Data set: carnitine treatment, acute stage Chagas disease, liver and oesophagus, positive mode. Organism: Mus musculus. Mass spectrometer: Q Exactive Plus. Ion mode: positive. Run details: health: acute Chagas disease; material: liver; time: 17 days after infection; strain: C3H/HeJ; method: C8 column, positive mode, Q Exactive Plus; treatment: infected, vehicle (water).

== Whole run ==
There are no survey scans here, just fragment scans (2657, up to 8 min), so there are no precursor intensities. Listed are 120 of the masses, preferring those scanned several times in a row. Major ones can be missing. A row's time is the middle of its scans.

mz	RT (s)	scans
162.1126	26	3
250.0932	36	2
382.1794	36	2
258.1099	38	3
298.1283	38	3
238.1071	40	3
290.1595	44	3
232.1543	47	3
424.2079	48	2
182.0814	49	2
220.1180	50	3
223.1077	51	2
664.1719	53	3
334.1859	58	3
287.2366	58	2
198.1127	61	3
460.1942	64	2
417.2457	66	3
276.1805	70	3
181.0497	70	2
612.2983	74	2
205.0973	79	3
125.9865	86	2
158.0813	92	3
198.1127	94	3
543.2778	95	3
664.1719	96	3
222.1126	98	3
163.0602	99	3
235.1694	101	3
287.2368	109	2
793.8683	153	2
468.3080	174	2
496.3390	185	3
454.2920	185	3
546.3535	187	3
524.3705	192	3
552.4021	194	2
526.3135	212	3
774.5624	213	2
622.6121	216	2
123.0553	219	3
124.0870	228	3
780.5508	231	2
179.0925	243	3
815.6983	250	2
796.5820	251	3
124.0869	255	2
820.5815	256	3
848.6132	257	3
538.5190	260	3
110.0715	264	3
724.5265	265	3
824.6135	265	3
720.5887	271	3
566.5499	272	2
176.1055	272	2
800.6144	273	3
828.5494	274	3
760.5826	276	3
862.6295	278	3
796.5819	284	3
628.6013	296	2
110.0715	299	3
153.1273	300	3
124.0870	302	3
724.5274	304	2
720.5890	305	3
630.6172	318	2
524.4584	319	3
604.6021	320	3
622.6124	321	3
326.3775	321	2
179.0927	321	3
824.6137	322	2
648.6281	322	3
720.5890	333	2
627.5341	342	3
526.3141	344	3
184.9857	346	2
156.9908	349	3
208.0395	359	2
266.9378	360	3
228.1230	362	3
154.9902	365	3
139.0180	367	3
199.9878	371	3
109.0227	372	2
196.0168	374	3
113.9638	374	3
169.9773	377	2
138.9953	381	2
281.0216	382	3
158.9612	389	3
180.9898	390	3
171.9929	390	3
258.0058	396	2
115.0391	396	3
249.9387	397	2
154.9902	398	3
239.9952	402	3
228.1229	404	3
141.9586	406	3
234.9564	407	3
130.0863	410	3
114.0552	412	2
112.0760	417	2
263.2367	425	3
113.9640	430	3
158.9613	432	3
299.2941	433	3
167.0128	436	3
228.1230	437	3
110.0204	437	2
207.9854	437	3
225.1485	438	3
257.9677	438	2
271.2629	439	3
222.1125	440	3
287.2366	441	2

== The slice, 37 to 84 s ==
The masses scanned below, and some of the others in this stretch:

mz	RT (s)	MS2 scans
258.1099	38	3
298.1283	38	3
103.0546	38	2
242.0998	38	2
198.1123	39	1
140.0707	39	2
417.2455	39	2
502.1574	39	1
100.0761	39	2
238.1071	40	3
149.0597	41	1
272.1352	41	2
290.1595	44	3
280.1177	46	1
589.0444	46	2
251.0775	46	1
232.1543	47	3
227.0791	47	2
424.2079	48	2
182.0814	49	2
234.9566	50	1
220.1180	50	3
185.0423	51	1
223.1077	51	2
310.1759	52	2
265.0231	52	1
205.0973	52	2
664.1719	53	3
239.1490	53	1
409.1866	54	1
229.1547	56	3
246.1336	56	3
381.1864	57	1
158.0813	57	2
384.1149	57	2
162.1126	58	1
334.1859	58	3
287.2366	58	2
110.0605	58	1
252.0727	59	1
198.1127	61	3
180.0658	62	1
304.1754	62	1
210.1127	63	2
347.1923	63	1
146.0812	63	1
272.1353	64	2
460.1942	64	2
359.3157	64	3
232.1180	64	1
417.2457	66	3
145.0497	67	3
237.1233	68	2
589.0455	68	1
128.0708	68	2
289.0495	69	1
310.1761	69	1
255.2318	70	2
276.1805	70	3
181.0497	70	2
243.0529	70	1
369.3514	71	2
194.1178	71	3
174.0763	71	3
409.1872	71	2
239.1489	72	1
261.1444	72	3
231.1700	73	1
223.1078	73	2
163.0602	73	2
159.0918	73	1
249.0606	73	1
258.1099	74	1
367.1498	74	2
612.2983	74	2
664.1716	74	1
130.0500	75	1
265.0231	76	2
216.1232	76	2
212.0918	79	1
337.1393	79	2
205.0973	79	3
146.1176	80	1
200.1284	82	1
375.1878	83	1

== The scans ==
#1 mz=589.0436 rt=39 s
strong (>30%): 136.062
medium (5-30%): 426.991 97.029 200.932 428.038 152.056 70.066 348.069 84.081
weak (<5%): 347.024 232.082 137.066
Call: Ion formula probably C15H24N2NaO17P2+. Confidence 0.53.
Ranked candidates for C15H24N2O17P2 [M+Na]+: Uridine diphosphate glucose, O=c1nc(O)ccn1C1OC(COP(=O)(O)OP(=O)(O)OC2OC(CO)C(O)C(O)C2O)C(O)C1O: 27%; O=c1ccn(C2OC(COP(=O)(O)OP(=O)(O)OC3OC(C(O)CO)C(O)C3O)C(O)C2O)c(=O)[nH]1: 3%; not listed: 70%
Annotated peaks: 70.066 C4H8N+; 84.081 C5H10N+; 97.029 C5H5O2+; 136.062 C4H10NO4+; 152.056 C4H10NO5+; 232.082 C9H14NO6+

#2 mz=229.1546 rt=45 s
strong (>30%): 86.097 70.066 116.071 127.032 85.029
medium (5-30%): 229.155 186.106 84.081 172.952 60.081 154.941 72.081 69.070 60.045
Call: Likely formula C11H20N2O3 ([M+H]+, ion C11H21N2O3+). Confidence 0.90. Likely class: Carboxylic acids and derivatives.
Ranked candidates for C11H20N2O3 [M+H]+: H-Ile-Pro-OH, CCC(C)C(N)C(=O)N1CCCC1C(=O)O: 14%; Leucylproline, CC(C)CC(N)C(=O)N1CCCC1C(=O)O: 9%; not listed: 77%
Annotated peaks: 60.045 C2H6NO+; 60.081 C3H10N+; 69.070 C5H9+; 70.066 C4H8N+; 72.081 C4H10N+; 84.081 C5H10N+; 85.029 C4H5O2+; 86.097 C5H12N+; 116.071 C5H10NO2+; 229.155 precursor

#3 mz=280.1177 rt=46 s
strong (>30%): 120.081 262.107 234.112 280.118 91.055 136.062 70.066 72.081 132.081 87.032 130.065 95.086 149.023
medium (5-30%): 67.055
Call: Composition C14H18NO5+; not identified further. Confidence 0.96.
Annotated peaks: 67.055 C5H7+; 70.066 C4H8N+; 72.081 C4H10N+; 91.055 C7H7+; 95.086 C7H11+; 120.081 C8H10N+; 130.065 C9H8N+; 132.081 C9H10N+; 136.062 C4H10NO4+; 149.023 C8H5O3+; 234.112 C13H16NO3+ loss of CH2O2; 280.118 precursor

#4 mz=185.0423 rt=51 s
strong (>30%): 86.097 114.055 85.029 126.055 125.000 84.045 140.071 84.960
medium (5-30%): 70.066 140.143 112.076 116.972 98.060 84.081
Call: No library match. No formula scored well. Fragments with one fitting formula: 85.029 C4H5O2+.

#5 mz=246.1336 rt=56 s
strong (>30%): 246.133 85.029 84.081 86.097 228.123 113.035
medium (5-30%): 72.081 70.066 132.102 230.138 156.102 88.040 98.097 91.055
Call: [M+H]+ of CAR 4:1;O, C11H19NO5 (rule-based lipid annotation). Only the carbons, unsaturation and extra oxygens of the chain are known.
Annotated peaks: 70.066 C4H8N+; 72.081 C4H10N+; 84.081 C5H10N+; 85.029 C4H5O2+; 86.097 C5H12N+; 88.040 C3H6NO2+; 91.055 C7H7+; 98.097 C6H12N+; 132.102 C6H14NO2+; 156.102 C8H14NO2+ loss of C3H6O3; 228.123 C11H18NO4+ loss of H2O; 246.133 precursor

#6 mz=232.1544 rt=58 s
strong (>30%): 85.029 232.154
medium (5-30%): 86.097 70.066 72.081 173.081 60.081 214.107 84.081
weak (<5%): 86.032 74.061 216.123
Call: [M+H]+ of CAR 4:0, C11H21NO4 (rule-based lipid annotation).
Annotated peaks: 60.081 C3H10N+; 70.066 C4H8N+; 72.081 C4H10N+; 74.061 C3H8NO+; 84.081 C5H10N+; 85.029 C4H5O2+; 86.097 C5H12N+; 173.081 C8H13O4+ loss of C3H9N; 216.123 C10H18NO4+ loss of CH4; 232.154 precursor

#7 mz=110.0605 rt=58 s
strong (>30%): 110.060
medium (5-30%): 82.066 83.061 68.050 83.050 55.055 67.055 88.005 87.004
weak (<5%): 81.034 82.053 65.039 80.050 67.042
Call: Composition C6H8NO+; not identified further. Confidence 1.00.
Annotated peaks: 55.055 C4H7+ loss of C2HNO; 65.039 C5H5+ loss of CH3NO; 67.055 C5H7+ loss of HNCO; 68.050 C4H6N+ loss of C2H2O; 80.050 C5H6N+ loss of CH2O; 81.034 C5H5O+ loss of CH3N; 82.066 C5H8N+ loss of CO; 83.050 C5H7O+ loss of HCN; 110.060 precursor

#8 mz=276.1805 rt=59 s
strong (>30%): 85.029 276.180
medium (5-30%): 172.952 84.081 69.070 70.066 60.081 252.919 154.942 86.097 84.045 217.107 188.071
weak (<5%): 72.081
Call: Fragments are those of a acylcarnitine. Mass fits CAR 6:0;O, C13H25NO5, as [M+H]+. Only the carbons, unsaturation and extra oxygens of the chain are known.
Annotated peaks: 60.081 C3H10N+; 69.070 C5H9+; 70.066 C4H8N+; 72.081 C4H10N+; 84.045 C4H6NO+; 84.081 C5H10N+; 85.029 C4H5O2+; 86.097 C5H12N+; 217.107 C10H17O5+ loss of C3H9N; 276.180 precursor

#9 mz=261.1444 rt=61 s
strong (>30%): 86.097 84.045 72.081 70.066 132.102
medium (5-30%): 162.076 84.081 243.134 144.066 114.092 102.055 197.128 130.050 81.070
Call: Likely formula C11H20N2O5 ([M+H]+, ion C11H21N2O5+). Confidence 0.96.
Ranked candidates for C11H20N2O5 [M+H]+: glutamylisoleucine, CCC(C)C(NC(=O)C(N)CCC(=O)O)C(=O)O: 10%; Glu-Leu, CC(C)CC(NC(=O)C(N)CCC(=O)O)C(=O)O: 7%; not listed: 83%
Annotated peaks: 70.066 C4H8N+; 72.081 C4H10N+; 81.070 C6H9+; 84.045 C4H6NO+; 84.081 C5H10N+; 86.097 C5H12N+; 102.055 C4H8NO2+; 114.092 C6H12NO+; 130.050 C5H8NO3+; 132.102 C6H14NO2+; 144.066 C6H10NO3+; 162.076 C6H12NO4+ loss of C5H9NO; 197.128 C10H17N2O2+ loss of CH2O2 + H2O; 243.134 C11H19N2O4+ loss of H2O

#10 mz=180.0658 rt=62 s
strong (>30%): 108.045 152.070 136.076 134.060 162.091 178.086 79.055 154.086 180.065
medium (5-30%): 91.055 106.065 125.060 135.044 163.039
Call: Composition C9H10NO3+; not identified further. Confidence 1.00.
Annotated peaks: 79.055 C6H7+; 91.055 C7H7+ loss of C2H3NO3; 106.065 C7H8N+ loss of C2H2O3; 108.045 C6H6NO+ loss of C3H4O2; 125.060 C7H9O2+ loss of C2HNO; 134.060 C8H8NO+ loss of CH2O2; 135.044 C8H7O2+ loss of CH3NO; 136.076 C8H10NO+ loss of CO2; 152.070 C8H10NO2+ loss of CO; 163.039 C9H7O3+ loss of NH3; 180.065 precursor

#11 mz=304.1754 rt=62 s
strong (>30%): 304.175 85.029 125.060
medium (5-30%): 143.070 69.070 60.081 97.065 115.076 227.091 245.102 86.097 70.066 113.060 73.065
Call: [M+H]+ of CAR 7:1;O2, C14H25NO6 (rule-based lipid annotation).
Annotated peaks: 60.081 C3H10N+; 69.070 C5H9+; 70.066 C4H8N+; 73.065 C4H9O+; 85.029 C4H5O2+; 86.097 C5H12N+; 97.065 C6H9O+; 113.060 C6H9O2+; 115.076 C6H11O2+; 125.060 C7H9O2+; 143.070 C7H11O3+; 227.091 C11H15O5+; 245.102 C11H17O6+ loss of C3H9N; 304.175 precursor

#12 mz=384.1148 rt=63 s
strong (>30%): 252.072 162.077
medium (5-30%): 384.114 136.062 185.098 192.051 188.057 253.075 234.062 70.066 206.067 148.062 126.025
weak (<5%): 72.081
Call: [M+H]+ of C14H17N5O8. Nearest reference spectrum S-N6-succinyladenosine, O=C(O)CC(Nc1ncnc2c1ncn2C1OC(CO)C(O)C1O)C(=O)O; the fit is partial, so an isomer is as likely.

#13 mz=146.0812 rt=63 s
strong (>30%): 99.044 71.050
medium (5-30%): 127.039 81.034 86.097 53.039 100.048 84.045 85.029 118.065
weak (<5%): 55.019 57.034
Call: Composition C6H12NO3+; not identified further. Confidence 0.94.
Annotated peaks: 53.039 C4H5+ loss of C2H7NO3; 55.019 C3H3O+ loss of C3H9NO2; 57.034 C3H5O+ loss of C3H7NO2; 71.050 C4H7O+ loss of C2H5NO2; 81.034 C5H5O+; 84.045 C4H6NO+ loss of C2H6O2; 85.029 C4H5O2+ loss of C2H7NO; 99.044 C5H7O2+ loss of CH5NO

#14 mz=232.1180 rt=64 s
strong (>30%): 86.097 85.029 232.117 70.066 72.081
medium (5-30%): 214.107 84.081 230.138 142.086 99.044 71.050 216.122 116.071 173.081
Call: Ion formula probably C10H18NO5+. This ion alone may not settle the call. Confidence 0.84.
Annotated peaks: 70.066 C4H8N+; 71.050 C4H7O+; 72.081 C4H10N+; 84.081 C5H10N+; 85.029 C4H5O2+; 86.097 C5H12N+; 99.044 C5H7O2+; 116.071 C5H10NO2+; 142.086 C7H12NO2+ loss of C3H6O3; 173.081 C8H13O4+ loss of C2H5NO; 214.107 C10H16NO4+ loss of H2O; 232.117 precursor

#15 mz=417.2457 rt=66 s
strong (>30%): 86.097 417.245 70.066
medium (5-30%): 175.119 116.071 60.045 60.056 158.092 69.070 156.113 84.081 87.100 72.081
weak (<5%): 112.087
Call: Likely formula C17H32N6O6 ([M+H]+, ion C17H33N6O6+). Confidence 1.00.
Annotated peaks: 60.045 C2H6NO+; 69.070 C5H9+; 70.066 C4H8N+; 72.081 C4H10N+; 84.081 C5H10N+; 86.097 C5H12N+; 112.087 C5H10N3+; 116.071 C5H10NO2+; 156.113 C7H14N3O+; 158.092 C6H12N3O2+; 175.119 C6H15N4O2+; 417.245 precursor

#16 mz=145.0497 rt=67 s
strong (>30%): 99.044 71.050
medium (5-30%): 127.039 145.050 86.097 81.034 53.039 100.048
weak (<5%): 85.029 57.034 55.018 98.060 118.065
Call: Ion C6H9O4+; neutral C6H8O4, RDBE 3; structure open.
Annotated peaks: 53.039 C4H5+ loss of C2H4O4; 55.018 C3H3O+ loss of C3H6O3; 57.034 C3H5O+ loss of C3H4O3; 71.050 C4H7O+ loss of C2H2O3; 81.034 C5H5O+ loss of CH2O2 + H2O; 85.029 C4H5O2+ loss of C2H4O2; 99.044 C5H7O2+ loss of CH2O2; 127.039 C6H7O3+ loss of H2O; 145.050 precursor

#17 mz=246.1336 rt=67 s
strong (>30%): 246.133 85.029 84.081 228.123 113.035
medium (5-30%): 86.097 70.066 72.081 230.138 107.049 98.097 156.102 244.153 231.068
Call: Composition C11H20NO5+; not identified further. This ion alone may not settle the call. Confidence 0.92.
Annotated peaks: 70.066 C4H8N+; 72.081 C4H10N+; 84.081 C5H10N+; 85.029 C4H5O2+; 86.097 C5H12N+; 98.097 C6H12N+; 107.049 C7H7O+; 156.102 C8H14NO2+ loss of C3H6O3; 228.123 C11H18NO4+ loss of H2O; 246.133 precursor

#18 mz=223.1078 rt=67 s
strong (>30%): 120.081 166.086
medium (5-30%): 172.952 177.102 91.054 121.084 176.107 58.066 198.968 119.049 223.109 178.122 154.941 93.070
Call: Level 3: C11H14N2O3 | [M+H]+ | Glycyl-L-phenylalanine or isomer | NCC(=O)NC(Cc1ccccc1)C(=O)O.
Annotated peaks: 58.066 C3H8N+; 91.054 C7H7+; 93.070 C7H9+; 119.049 C8H7O+; 120.081 C8H10N+; 166.086 C9H12NO2+ loss of C2H3NO; 177.102 C10H13N2O+ loss of CH2O2; 223.109 precursor

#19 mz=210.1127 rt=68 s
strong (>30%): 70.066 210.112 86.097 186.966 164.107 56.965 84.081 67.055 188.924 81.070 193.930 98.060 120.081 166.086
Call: Composition C11H16NO3+; not identified further. Confidence 0.93.
Annotated peaks: 67.055 C5H7+; 70.066 C4H8N+; 81.070 C6H9+; 84.081 C5H10N+; 86.097 C5H12N+; 98.060 C5H8NO+; 120.081 C8H10N+ loss of C3H6O3; 164.107 C10H14NO+ loss of CH2O2; 166.086 C9H12NO2+ loss of C2H4O; 210.112 precursor

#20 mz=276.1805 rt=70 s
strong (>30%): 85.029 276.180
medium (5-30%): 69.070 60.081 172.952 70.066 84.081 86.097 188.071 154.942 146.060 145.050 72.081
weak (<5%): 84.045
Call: [M+H]+ of CAR 6:0;O, C13H25NO5 (rule-based lipid annotation).
Annotated peaks: 60.081 C3H10N+; 69.070 C5H9+; 70.066 C4H8N+; 72.081 C4H10N+; 84.045 C4H6NO+; 84.081 C5H10N+; 85.029 C4H5O2+; 86.097 C5H12N+; 145.050 C6H9O4+; 146.060 C9H8NO+; 276.180 precursor

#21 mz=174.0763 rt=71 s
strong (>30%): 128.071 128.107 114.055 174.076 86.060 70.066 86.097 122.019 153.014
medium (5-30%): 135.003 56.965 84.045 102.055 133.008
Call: Composition C7H12NO4+; not identified further. Confidence 0.97.
Ranked candidates for C7H11NO4 [M+H]+: Oxaceprol, CC(=O)N1CC(O)CC1C(=O)O: 7%; 2-acetamido-5-oxopentanoic acid, CC(=O)NC(CCC=O)C(=O)O: 4%; not listed: 89%
Annotated peaks: 70.066 C4H8N+; 84.045 C4H6NO+ loss of C3H6O3; 86.060 C4H8NO+ loss of C3H4O3; 86.097 C5H12N+ loss of C2O4; 102.055 C4H8NO2+ loss of C3H4O2; 114.055 C5H8NO2+ loss of C2H4O2; 128.071 C6H10NO2+ loss of CH2O2; 174.076 precursor

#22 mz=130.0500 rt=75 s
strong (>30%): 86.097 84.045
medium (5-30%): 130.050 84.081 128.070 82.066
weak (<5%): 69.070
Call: Composition C5H8NO3+; not identified further. Much of the strong signal is not assigned to this ion.

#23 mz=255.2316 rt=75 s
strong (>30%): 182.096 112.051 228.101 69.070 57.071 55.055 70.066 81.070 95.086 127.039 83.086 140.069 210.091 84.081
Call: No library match. No formula scored well. Fragments with one fitting formula: 95.086 C7H11+, 83.086 C6H11+, 81.070 C6H9+, 69.070 C5H9+, 57.071 C4H9+, 55.055 C4H7+.

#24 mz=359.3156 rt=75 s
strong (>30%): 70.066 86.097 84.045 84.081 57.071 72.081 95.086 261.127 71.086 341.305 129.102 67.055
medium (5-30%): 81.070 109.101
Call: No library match. No formula scored well. Fragments with one fitting formula: 109.101 C8H13+, 95.086 C7H11+, 86.097 C5H12N+, 84.081 C5H10N+, 84.045 C4H6NO+, 81.070 C6H9+, 72.081 C4H10N+, 71.086 C5H11+, 70.066 C4H8N+, 67.055 C5H7+, 57.071 C4H9+. Commonly read as 86.097 (leucine or isoleucine immonium), 84.081 (lysine or pipecolate immonium), 84.045 (glutamate or glutamine fragment), though other structures fit.

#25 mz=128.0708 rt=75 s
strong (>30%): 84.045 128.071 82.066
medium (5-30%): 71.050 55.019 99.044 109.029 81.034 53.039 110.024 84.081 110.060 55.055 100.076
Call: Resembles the [M+H-H2O]+ spectrum of Monomethyl glutaric acid (COC(=O)CCCC(=O)O, m/z 129.0546); the precursor differs by +HN -O. 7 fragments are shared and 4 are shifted. Ion formula C6H10NO2+. The link is tentative.
Annotated peaks: 53.039 C4H5+ loss of C2H5NO2; 55.019 C3H3O+ loss of C3H7NO; 55.055 C4H7+ loss of C2H3NO2; 71.050 C4H7O+ loss of C2H3NO; 81.034 C5H5O+ loss of CH5NO; 82.066 C5H8N+ loss of CH2O2; 84.045 C4H6NO+ loss of C2H4O; 99.044 C5H7O2+ loss of CH3N; 110.060 C6H8NO+ loss of H2O; 128.071 precursor

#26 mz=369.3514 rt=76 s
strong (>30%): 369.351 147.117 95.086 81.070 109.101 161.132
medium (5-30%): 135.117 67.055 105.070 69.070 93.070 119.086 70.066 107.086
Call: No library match. No formula scored well. Fragments with one fitting formula: 161.132 C12H17+, 147.117 C11H15+, 135.117 C10H15+, 119.086 C9H11+, 109.101 C8H13+, 107.086 C8H11+, 105.070 C8H9+, 95.086 C7H11+, 93.070 C7H9+, 81.070 C6H9+, 70.066 C4H8N+, 69.070 C5H9+, 67.055 C5H7+. Commonly read as 70.066 (proline immonium), though other structures fit.

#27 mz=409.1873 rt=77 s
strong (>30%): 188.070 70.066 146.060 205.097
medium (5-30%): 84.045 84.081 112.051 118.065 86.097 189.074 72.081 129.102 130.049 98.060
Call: Composition C22H25N4O4+; not identified further. Confidence 1.00.
Annotated peaks: 70.066 C4H8N+; 72.081 C4H10N+; 84.045 C4H6NO+; 84.081 C5H10N+; 86.097 C5H12N+; 98.060 C5H8NO+; 112.051 C4H6N3O+; 118.065 C8H8N+; 129.102 C6H13N2O+; 146.060 C9H8NO+; 188.070 C11H10NO2+; 205.097 C11H13N2O2+

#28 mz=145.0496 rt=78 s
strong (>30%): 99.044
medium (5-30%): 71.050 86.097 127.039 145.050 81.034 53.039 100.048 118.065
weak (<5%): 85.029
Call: C6H9O4+ fits the precursor's mass; [M+H]+ of C6H8O4. Structure not assigned.
Annotated peaks: 53.039 C4H5+ loss of C2H4O4; 71.050 C4H7O+ loss of C2H2O3; 81.034 C5H5O+ loss of CH2O2 + H2O; 85.029 C4H5O2+ loss of C2H4O2; 99.044 C5H7O2+ loss of CH2O2; 127.039 C6H7O3+ loss of H2O; 145.050 precursor

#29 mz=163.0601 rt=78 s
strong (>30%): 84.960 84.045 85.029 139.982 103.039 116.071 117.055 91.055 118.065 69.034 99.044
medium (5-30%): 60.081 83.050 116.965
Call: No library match. No formula scored well. Precursor loses CH2O2 to 117.055, C2H4O2 to 103.039, CH2O2 + H2O to 99.044. Fragments with one fitting formula: 117.055 C5H9O3+, 103.039 C4H7O3+, 99.044 C5H7O2+, 85.029 C4H5O2+, 84.045 C4H6NO+, 83.050 C5H7O+, 69.034 C4H5O+. Commonly read as 85.029 (the acylcarnitine marker), 84.045 (glutamate or glutamine fragment), though other structures fit.

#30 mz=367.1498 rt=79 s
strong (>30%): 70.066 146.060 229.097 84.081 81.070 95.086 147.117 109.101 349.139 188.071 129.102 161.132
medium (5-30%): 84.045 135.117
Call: Ion formula probably C17H23N2O7+. This spectrum alone may not be enough to confirm it. Confidence 0.60.
Annotated peaks: 70.066 C4H8N+; 81.070 C6H9+; 84.045 C4H6NO+; 84.081 C5H10N+; 95.086 C7H11+; 109.101 C8H13+; 129.102 C6H13N2O+; 135.117 C10H15+; 146.060 C9H8NO+; 147.117 C11H15+; 161.132 C12H17+; 188.071 C11H10NO2+; 229.097 C13H13N2O2+; 349.139 C17H21N2O6+ loss of H2O

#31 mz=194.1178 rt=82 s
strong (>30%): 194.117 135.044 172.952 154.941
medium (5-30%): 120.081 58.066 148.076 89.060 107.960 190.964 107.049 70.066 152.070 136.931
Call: Likely formula C11H15NO2 ([M+H]+, ion C11H16NO2+). Confidence 0.81.
Annotated peaks: 58.066 C3H8N+; 70.066 C4H8N+; 107.049 C7H7O+ loss of C4H9NO; 120.081 C8H10N+ loss of C3H6O2; 135.044 C8H7O2+ loss of C3H9N; 148.076 C9H10NO+ loss of C2H6O; 152.070 C8H10NO2+ loss of C3H6; 194.117 precursor

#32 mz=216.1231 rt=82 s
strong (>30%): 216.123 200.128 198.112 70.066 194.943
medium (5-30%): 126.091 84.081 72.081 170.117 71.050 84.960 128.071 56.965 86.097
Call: Ion formula probably C10H18NO4+. Confidence 0.76.
Annotated peaks: 70.066 C4H8N+; 71.050 C4H7O+; 72.081 C4H10N+; 84.081 C5H10N+; 86.097 C5H12N+; 126.091 C7H12NO+ loss of C3H6O3; 128.071 C6H10NO2+ loss of C4H8O2; 170.117 C9H16NO2+ loss of CH2O2; 198.112 C10H16NO3+ loss of H2O; 216.123 precursor

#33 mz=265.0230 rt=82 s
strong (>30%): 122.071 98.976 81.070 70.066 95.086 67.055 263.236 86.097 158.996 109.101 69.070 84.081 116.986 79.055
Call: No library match. No formula scored well. Fragments with one fitting formula: 84.081 C5H10N+, 70.066 C4H8N+. Commonly read as 84.081 (lysine or pipecolate immonium), 70.066 (proline immonium), though other structures fit.

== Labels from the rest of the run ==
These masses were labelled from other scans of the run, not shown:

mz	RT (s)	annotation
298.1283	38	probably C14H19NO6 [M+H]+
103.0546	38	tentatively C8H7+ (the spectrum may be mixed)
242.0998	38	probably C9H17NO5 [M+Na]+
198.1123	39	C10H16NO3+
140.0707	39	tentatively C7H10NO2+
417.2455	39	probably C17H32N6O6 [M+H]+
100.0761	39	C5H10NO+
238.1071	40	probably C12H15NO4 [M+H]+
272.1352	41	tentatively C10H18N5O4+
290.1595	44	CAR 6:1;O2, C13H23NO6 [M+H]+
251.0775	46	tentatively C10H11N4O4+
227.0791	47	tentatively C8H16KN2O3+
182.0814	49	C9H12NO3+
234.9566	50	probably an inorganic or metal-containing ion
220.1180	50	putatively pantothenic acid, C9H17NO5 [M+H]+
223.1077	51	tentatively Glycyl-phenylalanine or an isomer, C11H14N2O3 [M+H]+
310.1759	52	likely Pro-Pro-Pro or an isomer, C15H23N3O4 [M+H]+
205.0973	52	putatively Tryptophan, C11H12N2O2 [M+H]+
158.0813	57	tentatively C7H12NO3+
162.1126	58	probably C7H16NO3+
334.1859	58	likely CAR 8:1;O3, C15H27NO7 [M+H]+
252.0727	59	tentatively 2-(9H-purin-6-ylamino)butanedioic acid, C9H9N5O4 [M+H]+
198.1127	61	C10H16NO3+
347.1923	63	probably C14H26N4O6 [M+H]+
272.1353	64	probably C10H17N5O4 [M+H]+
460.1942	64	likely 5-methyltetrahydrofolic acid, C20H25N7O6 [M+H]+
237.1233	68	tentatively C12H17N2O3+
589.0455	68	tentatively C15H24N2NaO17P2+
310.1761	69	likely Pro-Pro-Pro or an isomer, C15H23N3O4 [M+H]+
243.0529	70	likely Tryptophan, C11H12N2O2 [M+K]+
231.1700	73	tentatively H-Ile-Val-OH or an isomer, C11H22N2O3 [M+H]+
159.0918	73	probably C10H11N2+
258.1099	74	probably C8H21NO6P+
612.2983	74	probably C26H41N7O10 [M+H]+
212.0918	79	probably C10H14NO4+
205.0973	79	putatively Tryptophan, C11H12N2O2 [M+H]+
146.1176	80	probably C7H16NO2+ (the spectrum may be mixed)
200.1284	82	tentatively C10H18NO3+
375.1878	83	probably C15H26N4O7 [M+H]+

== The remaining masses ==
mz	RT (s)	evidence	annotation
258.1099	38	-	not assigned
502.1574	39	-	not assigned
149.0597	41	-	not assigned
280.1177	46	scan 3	C14H18NO5+
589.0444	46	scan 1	tentatively C15H24N2NaO17P2+
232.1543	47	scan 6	CAR 4:0, C11H21NO4 [M+H]+
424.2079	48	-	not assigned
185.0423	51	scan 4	not assigned
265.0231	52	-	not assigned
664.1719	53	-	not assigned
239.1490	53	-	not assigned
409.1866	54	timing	probably [2M+H]+ of the molecule that gives 205.0973 (putatively Tryptophan)
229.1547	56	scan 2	probably C11H20N2O3 [M+H]+
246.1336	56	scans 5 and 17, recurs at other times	CAR 4:1;O, C11H19NO5 [M+H]+ (perhaps background, or a peak's tail)
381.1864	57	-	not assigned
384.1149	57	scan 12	tentatively S-N6-succinyladenosine or an isomer, C14H17N5O8 [M+H]+
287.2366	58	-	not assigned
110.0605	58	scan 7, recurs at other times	C6H8NO+ (perhaps background, or a peak's tail)
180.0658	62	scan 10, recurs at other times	C9H10NO3+ (perhaps background, or a peak's tail)
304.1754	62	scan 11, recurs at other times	CAR 7:1;O2, C14H25NO6 [M+H]+ (perhaps background, or a peak's tail)
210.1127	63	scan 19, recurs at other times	C11H16NO3+ (perhaps background, or a peak's tail)
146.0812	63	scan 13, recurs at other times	C6H12NO3+ (perhaps background, or a peak's tail)
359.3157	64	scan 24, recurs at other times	not assigned (perhaps background, or a peak's tail)
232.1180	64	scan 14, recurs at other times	tentatively C10H18NO5+ (perhaps background, or a peak's tail)
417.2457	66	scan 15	probably C17H32N6O6 [M+H]+
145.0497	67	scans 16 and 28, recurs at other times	probably C6H8O4 [M+H]+ (perhaps background, or a peak's tail)
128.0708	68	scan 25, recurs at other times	C6H10NO2+ (perhaps background, or a peak's tail)
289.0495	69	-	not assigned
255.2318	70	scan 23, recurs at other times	not assigned (perhaps background, or a peak's tail)
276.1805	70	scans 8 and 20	CAR 6:0;O, C13H25NO5 [M+H]+
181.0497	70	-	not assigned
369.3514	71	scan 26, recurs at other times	not assigned (perhaps background, or a peak's tail)
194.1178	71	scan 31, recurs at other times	probably C11H15NO2 [M+H]+ (perhaps background, or a peak's tail)
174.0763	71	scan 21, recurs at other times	C7H12NO4+ (perhaps background, or a peak's tail)
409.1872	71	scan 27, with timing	probably [2M+H]+ of the molecule that gives 243.0529 (likely Tryptophan)
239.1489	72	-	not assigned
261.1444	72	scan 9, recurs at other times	probably C11H20N2O5 [M+H]+ (perhaps background, or a peak's tail)
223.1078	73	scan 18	tentatively Glycyl-L-phenylalanine or an isomer, C11H14N2O3 [M+H]+
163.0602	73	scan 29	not assigned
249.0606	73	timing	probably [M+2Na-H]+ of the molecule that gives 243.0529 (likely Tryptophan)
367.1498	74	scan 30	tentatively C17H23N2O7+
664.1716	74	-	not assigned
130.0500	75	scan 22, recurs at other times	probably C5H8NO3+ (the spectrum may be mixed) (perhaps background, or a peak's tail)
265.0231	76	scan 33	not assigned
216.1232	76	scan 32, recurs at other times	tentatively C10H18NO4+ (perhaps background, or a peak's tail)
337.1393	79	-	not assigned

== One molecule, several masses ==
- At 52 s, 2 masses probably come from one molecule, putatively Tryptophan (C11H12N2O2): 205.0973 [M+H]+ and 409.1866 [2M+H]+.
- At 70 s, 3 masses probably come from one molecule, likely Tryptophan (C11H12N2O2): 243.0529 [M+K]+, 249.0606 [M+2Na-H]+ and 409.1872 [2M+H]+.